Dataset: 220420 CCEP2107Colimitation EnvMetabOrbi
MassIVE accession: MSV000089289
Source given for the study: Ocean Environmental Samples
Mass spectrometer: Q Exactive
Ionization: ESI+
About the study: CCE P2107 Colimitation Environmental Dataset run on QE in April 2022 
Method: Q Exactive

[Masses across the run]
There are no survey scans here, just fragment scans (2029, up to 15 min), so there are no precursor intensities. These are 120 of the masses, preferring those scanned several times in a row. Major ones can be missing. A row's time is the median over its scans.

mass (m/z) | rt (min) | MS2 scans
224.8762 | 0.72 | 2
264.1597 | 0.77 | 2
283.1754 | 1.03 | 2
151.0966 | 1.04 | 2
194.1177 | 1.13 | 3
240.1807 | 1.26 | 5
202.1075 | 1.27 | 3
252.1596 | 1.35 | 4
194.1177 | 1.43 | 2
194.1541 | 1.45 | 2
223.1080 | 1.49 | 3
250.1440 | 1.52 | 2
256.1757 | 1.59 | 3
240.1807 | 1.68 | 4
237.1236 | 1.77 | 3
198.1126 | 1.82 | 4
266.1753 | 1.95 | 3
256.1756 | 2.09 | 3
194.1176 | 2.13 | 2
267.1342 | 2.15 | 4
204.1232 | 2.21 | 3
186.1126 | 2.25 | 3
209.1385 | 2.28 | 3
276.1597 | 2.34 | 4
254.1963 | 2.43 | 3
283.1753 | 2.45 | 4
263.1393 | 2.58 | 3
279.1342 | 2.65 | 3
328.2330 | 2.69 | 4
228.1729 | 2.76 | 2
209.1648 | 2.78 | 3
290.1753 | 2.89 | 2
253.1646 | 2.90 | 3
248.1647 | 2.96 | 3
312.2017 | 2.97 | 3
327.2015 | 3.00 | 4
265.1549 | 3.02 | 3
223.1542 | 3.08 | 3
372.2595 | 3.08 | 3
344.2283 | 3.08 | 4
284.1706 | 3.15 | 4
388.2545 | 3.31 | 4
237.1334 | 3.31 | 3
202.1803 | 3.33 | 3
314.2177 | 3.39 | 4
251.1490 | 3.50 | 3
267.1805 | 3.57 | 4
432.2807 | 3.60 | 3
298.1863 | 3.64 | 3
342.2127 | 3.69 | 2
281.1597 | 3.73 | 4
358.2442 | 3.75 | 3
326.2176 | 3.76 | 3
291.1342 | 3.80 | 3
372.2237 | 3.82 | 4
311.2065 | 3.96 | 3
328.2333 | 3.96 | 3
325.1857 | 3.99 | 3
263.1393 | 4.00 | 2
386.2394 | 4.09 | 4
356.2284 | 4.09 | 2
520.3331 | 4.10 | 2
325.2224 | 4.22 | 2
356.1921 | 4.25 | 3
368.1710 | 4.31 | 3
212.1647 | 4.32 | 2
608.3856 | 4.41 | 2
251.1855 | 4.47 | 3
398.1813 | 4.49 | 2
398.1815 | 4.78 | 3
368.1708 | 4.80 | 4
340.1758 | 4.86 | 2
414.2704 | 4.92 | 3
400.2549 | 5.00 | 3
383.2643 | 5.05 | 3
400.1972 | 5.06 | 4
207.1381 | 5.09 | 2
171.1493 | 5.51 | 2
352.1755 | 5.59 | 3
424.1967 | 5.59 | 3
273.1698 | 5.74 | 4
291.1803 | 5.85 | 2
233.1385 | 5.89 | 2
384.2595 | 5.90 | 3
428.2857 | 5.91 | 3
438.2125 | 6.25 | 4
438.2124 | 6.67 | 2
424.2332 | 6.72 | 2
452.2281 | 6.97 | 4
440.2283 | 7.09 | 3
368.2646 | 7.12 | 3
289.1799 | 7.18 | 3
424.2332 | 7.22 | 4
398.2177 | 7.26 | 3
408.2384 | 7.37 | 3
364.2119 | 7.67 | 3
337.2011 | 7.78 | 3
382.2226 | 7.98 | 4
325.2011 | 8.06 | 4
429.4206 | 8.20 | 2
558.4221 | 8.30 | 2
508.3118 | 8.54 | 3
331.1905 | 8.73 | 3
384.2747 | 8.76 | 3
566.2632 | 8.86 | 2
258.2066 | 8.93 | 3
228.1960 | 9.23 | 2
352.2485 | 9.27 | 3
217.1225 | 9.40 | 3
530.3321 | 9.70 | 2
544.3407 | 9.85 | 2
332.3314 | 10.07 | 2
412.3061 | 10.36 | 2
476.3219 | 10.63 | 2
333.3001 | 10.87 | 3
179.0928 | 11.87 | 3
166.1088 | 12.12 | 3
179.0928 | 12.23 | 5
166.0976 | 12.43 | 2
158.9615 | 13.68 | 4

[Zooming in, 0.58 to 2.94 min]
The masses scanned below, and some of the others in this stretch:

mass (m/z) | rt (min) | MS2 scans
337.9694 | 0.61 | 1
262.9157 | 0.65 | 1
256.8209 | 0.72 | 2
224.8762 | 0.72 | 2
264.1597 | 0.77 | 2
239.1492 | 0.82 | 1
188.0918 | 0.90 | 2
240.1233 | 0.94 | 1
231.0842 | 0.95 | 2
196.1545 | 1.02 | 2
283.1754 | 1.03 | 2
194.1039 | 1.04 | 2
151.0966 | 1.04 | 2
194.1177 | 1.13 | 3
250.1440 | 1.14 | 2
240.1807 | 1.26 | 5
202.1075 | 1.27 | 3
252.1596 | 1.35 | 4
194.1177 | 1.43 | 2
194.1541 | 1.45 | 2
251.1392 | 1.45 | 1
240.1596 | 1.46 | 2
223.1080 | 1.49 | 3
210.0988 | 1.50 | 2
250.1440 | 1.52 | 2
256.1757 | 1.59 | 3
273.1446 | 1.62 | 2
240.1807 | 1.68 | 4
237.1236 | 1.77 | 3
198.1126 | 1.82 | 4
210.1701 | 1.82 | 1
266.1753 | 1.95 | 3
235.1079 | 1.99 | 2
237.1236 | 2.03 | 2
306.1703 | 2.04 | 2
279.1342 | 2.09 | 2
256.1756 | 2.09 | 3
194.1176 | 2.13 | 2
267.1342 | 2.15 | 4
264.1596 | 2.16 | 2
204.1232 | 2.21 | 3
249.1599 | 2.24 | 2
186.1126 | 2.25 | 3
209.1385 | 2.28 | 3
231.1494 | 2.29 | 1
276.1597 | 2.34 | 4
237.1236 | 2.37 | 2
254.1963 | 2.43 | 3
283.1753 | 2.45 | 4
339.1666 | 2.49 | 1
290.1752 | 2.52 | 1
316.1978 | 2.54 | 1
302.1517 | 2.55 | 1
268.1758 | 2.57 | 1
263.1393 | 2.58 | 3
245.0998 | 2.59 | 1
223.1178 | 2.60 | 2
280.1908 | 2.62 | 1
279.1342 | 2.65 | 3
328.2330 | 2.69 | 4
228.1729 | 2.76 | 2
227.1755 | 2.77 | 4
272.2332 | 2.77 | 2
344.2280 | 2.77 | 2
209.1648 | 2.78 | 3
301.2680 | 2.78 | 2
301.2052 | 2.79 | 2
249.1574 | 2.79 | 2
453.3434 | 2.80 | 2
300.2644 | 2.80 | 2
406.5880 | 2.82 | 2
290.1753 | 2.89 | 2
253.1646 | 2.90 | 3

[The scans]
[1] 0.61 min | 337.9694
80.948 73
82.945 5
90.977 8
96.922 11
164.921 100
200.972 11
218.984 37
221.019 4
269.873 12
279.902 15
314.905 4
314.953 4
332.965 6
Reads as inorganic or metal-containing ion. Estimated probability 0.80.

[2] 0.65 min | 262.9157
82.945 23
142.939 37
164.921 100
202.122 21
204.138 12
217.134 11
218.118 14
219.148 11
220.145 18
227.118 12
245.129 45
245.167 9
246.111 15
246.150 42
Unassigned.

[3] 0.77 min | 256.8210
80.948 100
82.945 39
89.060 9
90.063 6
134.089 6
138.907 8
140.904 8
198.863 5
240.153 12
Reads as inorganic or metal-containing ion. Estimated probability 0.80.

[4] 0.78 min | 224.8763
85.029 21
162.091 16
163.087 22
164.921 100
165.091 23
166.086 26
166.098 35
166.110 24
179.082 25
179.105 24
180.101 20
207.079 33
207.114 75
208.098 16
Unassigned.

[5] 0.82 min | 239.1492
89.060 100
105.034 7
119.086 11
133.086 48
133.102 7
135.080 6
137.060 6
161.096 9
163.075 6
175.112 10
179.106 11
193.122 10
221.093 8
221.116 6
C10H23O6+; most likely C10H22O6 as [M+H]+. No structure assigned. Estimated probability 0.78.
Peak assignments: 137.060: C8H9O2+; 135.080: C9H11O+; 133.086: C6H13O3+ (C4H10O3 lost); 119.086: C9H11+; 105.034: C7H5O+; 89.060: C4H9O2+ (C6H14O4 lost)
Structure candidates for C10H22O6 [M+H]+, most likely first: 0.31 pentaethylene glycol, OCCOCCOCCOCCOCCO; 0.69 none of these

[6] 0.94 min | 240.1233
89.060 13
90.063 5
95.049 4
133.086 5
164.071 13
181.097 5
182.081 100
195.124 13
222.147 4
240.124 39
C12H18NO4+; most likely C12H17NO4 as [M+H]+. No structure assigned. Estimated probability 0.76.
Peak assignments: 240.124: C12H18NO4+ precursor; 182.081: C9H12NO3+ (C3H6O lost); 164.071: C9H10NO2+ (C3H8O2 lost); 133.086: C6H13O3+ (C6H5NO lost); 95.049: C6H7O+ (C6H11NO3 lost); 89.060: C4H9O2+ (C8H9NO2 lost)

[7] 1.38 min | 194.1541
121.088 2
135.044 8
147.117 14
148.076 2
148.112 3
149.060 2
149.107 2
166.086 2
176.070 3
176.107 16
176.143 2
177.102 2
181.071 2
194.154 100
C12H20NO+; most likely C12H19NO as [M+H]+. No structure assigned.

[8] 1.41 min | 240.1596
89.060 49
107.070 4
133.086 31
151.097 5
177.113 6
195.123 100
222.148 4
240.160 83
Ion formula probably C13H22NO3+. This scan alone may not settle the call.

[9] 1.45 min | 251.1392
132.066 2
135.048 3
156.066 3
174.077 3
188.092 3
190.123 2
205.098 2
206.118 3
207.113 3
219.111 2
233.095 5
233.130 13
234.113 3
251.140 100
C13H19N2O3+; most likely C13H18N2O3 as [M+H]+. No structure assigned. Estimated probability 0.71.
Peak assignments: 251.140: C13H19N2O3+ precursor; 234.113: C13H16NO3+ (NH3 lost); 233.130: C13H17N2O2+ (H2O lost); 207.113: C11H15N2O2+ (C2H4O lost); 206.118: C12H16NO2+ (CH3NO lost); 205.098: C11H13N2O2+ (C2H6O lost); 190.123: C12H16NO+ (CH3NO2 lost); 156.066: C7H10NO3+ (C6H9N lost); 132.066: C5H10NO3+ (C8H9N lost)
Structure candidates for C13H18N2O3 [M+H]+, most likely first: 0.29 Cladosin C (major tautomer), CC(C)=C1NC(=O)C(C(=N)C=CCC(C)O)=C1O; 0.04 Jenamidine A, CC(=CC(C)O)C1=CC(=O)N2CCC(=O)CC2N1; 0.67 none of these

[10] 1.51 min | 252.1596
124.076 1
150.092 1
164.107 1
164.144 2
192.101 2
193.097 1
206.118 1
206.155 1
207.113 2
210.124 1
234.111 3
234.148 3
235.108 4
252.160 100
C14H22NO3+; most likely C14H21NO3 as [M+H]+. No structure assigned.

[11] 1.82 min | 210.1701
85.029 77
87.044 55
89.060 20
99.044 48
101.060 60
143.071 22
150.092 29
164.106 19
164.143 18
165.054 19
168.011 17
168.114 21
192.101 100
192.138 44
Unassigned.

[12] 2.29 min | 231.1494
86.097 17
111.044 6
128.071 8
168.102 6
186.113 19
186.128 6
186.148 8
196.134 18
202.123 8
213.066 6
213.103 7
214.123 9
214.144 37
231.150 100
Ion formula C14H19N2O+; adduct and structure open. Another ion of the same compound would help confirm this.

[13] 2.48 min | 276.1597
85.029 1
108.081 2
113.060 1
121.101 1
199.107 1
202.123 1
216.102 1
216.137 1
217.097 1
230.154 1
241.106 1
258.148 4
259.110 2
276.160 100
C16H22NO3+; most likely C16H21NO3 as [M+H]+. No structure assigned. Estimated probability 0.81.
Peak assignments: 276.160: C16H22NO3+ precursor; 258.148: C16H20NO2+ (H2O lost); 230.154: C15H20NO+ (CH2O2 lost); 216.102: C13H14NO2+ (C3H8O lost); 202.123: C13H16NO+ (C3H6O2 lost); 121.101: C9H13+ (C7H9NO3 lost); 113.060: C6H9O2+ (C10H13NO lost); 108.081: C7H10N+ (C9H12O3 lost); 85.029: C4H5O2+ (C12H17NO lost)
Structure candidates for C16H21NO3 [M+H]+, most likely first: 0.20 Annotine, CC12CC34C5CCCN3CC=CC4(O)C1CC5OC2=O; 0.80 none of these

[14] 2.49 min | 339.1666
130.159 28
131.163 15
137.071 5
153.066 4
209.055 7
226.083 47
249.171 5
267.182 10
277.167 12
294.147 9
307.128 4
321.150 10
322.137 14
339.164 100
Fragments with one fitting formula: 153.066 C7H9N2O2+, 137.071 C7H9N2O+, 130.159 C8H20N+.

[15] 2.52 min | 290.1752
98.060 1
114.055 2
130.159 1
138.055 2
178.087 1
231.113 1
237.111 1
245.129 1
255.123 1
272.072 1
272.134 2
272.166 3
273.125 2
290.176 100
Ion formula C17H24NO3+; adduct and structure open. Estimated probability 0.97.
Peak assignments: 290.176: C17H24NO3+ precursor; 272.166: C17H22NO2+ (H2O lost); 178.087: C10H12NO2+ (C7H12O lost); 138.055: C7H8NO2+ (C10H16O lost); 114.055: C5H8NO2+ (C12H16O lost); 98.060: C5H8NO+ (C12H16O2 lost)

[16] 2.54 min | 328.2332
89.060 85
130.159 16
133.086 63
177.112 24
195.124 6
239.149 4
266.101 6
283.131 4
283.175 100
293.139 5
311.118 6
[M+NH4]+ of C14H30O7; best candidate, uncertain: CCOCCOCCOCCOCCOCCOCCO. Estimated probability 0.60. Likely class: Organooxygen compounds.
Peak assignments: 283.175: C12H27O7+ (C2H7N lost); 239.149: C10H23O6+ (C4H11NO lost); 195.124: C8H19O5+ (C6H15NO2 lost); 177.112: C8H17O4+; 133.086: C6H13O3+; 89.060: C4H9O2+
Structure candidates for C14H30O7 [M+NH4]+, most likely first: 0.60 CCOCCOCCOCCOCCOCCOCCO; 0.40 none of these

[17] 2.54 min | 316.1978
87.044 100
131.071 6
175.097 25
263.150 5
Fragments with one fitting formula: 87.044 C4H7O2+.

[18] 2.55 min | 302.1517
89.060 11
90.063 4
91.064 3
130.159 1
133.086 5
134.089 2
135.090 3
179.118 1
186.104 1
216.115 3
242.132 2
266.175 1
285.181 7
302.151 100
Precursor loses HCl to 266.175, C2H4O2 to 242.132. Fragments with one fitting formula: 133.086 C6H13O3+, 130.159 C8H20N+, 89.060 C4H9O2+. Possible markers: 133.086 (polyethylene glycol unit), 89.060 (polyethylene glycol unit).

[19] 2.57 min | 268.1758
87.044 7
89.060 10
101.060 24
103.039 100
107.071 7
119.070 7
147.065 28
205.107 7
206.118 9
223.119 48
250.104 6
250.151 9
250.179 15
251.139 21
C11H26NO6+; most likely C11H22O6 as [M+NH4]+. No structure assigned. Estimated probability 0.84.
Peak assignments: 205.107: C9H17O5+; 147.065: C6H11O4+; 119.070: C5H11O3+ (C6H15NO3 lost); 107.071: C4H11O3+ (C7H15NO3 lost); 103.039: C4H7O3+; 101.060: C5H9O2+; 89.060: C4H9O2+ (C7H17NO4 lost); 87.044: C4H7O2+

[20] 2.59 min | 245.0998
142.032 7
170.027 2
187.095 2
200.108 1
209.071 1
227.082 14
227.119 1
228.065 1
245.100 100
Ion formula C9H18NaO6+; adduct and structure open. Another ion of the same compound would help confirm this.

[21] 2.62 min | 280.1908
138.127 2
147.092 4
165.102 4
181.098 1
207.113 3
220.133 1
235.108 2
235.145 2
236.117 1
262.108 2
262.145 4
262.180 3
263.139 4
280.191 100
Ion formula probably C16H26NO3+. This scan alone may not settle the call.

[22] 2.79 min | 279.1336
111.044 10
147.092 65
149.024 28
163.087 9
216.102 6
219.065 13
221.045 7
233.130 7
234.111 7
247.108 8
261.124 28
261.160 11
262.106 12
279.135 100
C14H19N2O4+; most likely C14H18N2O4 as [M+H]+. No structure assigned. Estimated probability 0.77.
Peak assignments: 279.135: C14H19N2O4+ precursor; 261.124: C14H17N2O3+ (H2O lost); 247.108: C13H15N2O3+ (CH4O lost); 219.065: C12H11O4+ (C2H8N2 lost); 216.102: C13H14NO2+ (CH5NO2 lost); 163.087: C9H11N2O+ (C5H8O3 lost); 149.024: C8H5O3+ (C6H14N2O lost); 147.092: C9H11N2+ (C5H8O4 lost); 111.044: C6H7O2+ (C8H12N2O2 lost)

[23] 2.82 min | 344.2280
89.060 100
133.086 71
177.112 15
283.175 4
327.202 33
C14H30O8, seen as [M+NH4]+; assigned to heptaethylene glycol, OCCOCCOCCOCCOCCOCCOCCO. Estimated probability 0.96. Likely class: Organooxygen compounds.
Peak assignments: 327.202: C14H31O8+ (NH3 lost); 283.175: C12H27O7+ (piece *OCCOCCOCCOCCOCCOCCO); 177.112: C8H17O4+ (piece *CCOCCOCCOCCO); 133.086: C6H13O3+ (piece *CCOCCOCCO); 89.060: C4H9O2+ (piece *CCOCCO)
Structure candidates for C14H30O8 [M+NH4]+, most likely first: 0.96 heptaethylene glycol, OCCOCCOCCOCCOCCOCCOCCO; 0.04 none of these

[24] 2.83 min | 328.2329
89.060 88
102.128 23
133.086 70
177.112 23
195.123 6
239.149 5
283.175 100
Ion formula probably C14H34NO7+. Estimated probability 0.90. Likely class: Organooxygen compounds.
Peak assignments: 283.175: C12H27O7+ (C2H7N lost); 239.149: C10H23O6+ (C4H11NO lost); 195.123: C8H19O5+ (C6H15NO2 lost); 177.112: C8H17O4+; 133.086: C6H13O3+; 89.060: C4H9O2+

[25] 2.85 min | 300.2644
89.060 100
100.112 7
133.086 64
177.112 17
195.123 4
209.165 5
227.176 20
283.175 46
Fragments with one fitting formula: 100.112 C6H14N+, 89.060 C4H9O2+. Possible markers: 89.060 (polyethylene glycol unit).

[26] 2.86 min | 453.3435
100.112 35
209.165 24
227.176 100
Ion formula C24H45N4O4+; adduct and structure open. Estimated probability 0.91.
Peak assignments: 227.176: C12H23N2O2+; 209.165: C12H21N2O+; 100.112: C6H14N+

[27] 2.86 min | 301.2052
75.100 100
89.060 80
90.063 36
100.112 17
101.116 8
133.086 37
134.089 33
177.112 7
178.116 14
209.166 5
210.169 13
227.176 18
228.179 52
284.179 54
Precursor loses NH3 to 284.179. Fragments with one fitting formula: 100.112 C6H14N+, 89.060 C4H9O2+. Possible markers: 89.060 (polyethylene glycol unit).

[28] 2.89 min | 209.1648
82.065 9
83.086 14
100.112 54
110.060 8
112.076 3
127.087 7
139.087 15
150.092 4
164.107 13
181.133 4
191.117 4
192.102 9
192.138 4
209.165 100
Ion formula C12H21N2O+; adduct and structure open. May be an in-source fragment. Estimated probability 0.96.
Peak assignments: 209.165: C12H21N2O+ precursor; 192.138: C12H18NO+ (NH3 lost); 181.133: C10H17N2O+ (C2H4 lost); 164.107: C10H14NO+ (C2H7N lost); 150.092: C9H12NO+ (C3H9N lost); 139.087: C7H11N2O+ (C5H10 lost); 127.087: C6H11N2O+ (C6H10 lost); 112.076: C6H10NO+ (C6H11N lost); 110.060: C6H8NO+ (C6H13N lost); 100.112: C6H14N+ (C6H7NO lost); 83.086: C6H11+ (C6H10N2O lost); 82.065: C5H8N+ (C7H13NO lost)

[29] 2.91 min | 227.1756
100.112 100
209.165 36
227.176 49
Ion formula C12H23N2O2+; adduct and structure open. Estimated probability 1.00.
Peak assignments: 227.176: C12H23N2O2+ precursor; 209.165: C12H21N2O+ (H2O lost); 100.112: C6H14N+ (C6H9NO2 lost)

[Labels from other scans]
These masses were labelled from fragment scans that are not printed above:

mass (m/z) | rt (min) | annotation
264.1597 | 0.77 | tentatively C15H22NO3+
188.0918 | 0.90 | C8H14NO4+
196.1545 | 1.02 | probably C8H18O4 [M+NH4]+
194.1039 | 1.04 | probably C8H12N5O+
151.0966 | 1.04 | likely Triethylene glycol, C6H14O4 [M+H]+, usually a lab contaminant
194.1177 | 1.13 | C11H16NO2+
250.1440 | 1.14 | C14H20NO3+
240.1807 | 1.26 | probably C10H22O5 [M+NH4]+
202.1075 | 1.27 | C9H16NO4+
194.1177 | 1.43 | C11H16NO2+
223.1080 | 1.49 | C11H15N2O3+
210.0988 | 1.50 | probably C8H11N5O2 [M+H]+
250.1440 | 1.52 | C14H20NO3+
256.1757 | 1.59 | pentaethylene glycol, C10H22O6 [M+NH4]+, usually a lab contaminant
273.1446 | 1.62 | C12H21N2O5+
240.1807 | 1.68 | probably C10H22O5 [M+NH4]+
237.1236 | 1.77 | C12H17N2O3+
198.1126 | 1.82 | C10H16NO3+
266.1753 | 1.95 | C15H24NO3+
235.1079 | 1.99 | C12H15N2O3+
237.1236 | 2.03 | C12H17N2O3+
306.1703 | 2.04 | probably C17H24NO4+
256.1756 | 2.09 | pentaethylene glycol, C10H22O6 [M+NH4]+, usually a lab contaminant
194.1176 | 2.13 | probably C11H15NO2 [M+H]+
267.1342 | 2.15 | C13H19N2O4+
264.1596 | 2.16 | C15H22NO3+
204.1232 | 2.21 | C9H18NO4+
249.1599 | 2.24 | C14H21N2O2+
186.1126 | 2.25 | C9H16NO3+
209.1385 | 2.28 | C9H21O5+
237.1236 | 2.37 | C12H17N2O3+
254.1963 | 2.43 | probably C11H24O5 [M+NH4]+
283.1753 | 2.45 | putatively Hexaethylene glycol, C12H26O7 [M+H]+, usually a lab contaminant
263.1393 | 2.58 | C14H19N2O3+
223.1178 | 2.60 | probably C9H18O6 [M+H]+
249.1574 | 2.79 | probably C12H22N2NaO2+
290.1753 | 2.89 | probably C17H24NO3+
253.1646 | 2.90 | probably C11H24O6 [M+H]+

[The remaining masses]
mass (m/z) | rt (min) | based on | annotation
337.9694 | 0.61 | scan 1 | probably an inorganic or metal-containing ion
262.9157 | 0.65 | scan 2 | unlabelled
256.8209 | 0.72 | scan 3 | probably an inorganic or metal-containing ion
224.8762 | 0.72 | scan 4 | unlabelled
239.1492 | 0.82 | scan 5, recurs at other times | probably C10H22O6 [M+H]+ (perhaps background, or a peak's tail)
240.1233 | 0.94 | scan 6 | probably C12H17NO4 [M+H]+
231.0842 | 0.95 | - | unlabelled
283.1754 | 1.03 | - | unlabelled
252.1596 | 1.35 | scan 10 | probably C14H21NO3 [M+H]+
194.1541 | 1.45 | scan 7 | probably C12H19NO [M+H]+
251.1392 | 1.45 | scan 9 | probably C13H18N2O3 [M+H]+
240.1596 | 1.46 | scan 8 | tentatively C13H22NO3+
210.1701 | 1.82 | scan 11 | unlabelled
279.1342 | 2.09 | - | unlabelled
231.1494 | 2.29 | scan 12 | probably C14H19N2O+
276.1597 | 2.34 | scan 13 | probably C16H21NO3 [M+H]+
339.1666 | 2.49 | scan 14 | unlabelled
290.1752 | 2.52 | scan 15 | C17H24NO3+
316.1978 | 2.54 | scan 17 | unlabelled
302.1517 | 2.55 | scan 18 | unlabelled
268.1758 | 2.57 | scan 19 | probably C11H22O6 [M+NH4]+
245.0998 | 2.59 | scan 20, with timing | probably [M+Na]+ of the molecule that gives 223.1178 (C9H18O6)
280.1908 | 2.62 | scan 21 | tentatively C16H26NO3+
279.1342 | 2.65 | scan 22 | probably C14H18N2O4 [M+H]+
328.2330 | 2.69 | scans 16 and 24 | tentatively CCOCCOCCOCCOCCOCCOCCO, C14H30O7 [M+NH4]+, usually a lab contaminant
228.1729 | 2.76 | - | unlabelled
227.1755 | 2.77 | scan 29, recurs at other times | C12H23N2O2+ (perhaps background, or a peak's tail)
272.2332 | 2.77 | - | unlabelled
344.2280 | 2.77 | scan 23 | heptaethylene glycol, C14H30O8 [M+NH4]+, usually a lab contaminant
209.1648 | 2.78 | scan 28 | C12H21N2O+
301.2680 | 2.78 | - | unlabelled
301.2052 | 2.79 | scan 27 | unlabelled
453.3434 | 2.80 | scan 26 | C24H45N4O4+
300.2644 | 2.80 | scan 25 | unlabelled
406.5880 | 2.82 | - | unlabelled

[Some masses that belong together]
- At 2.60 min, 2 masses probably come from one molecule, C9H18O6: 223.1178 [M+H]+ and 245.0998 [M+Na]+.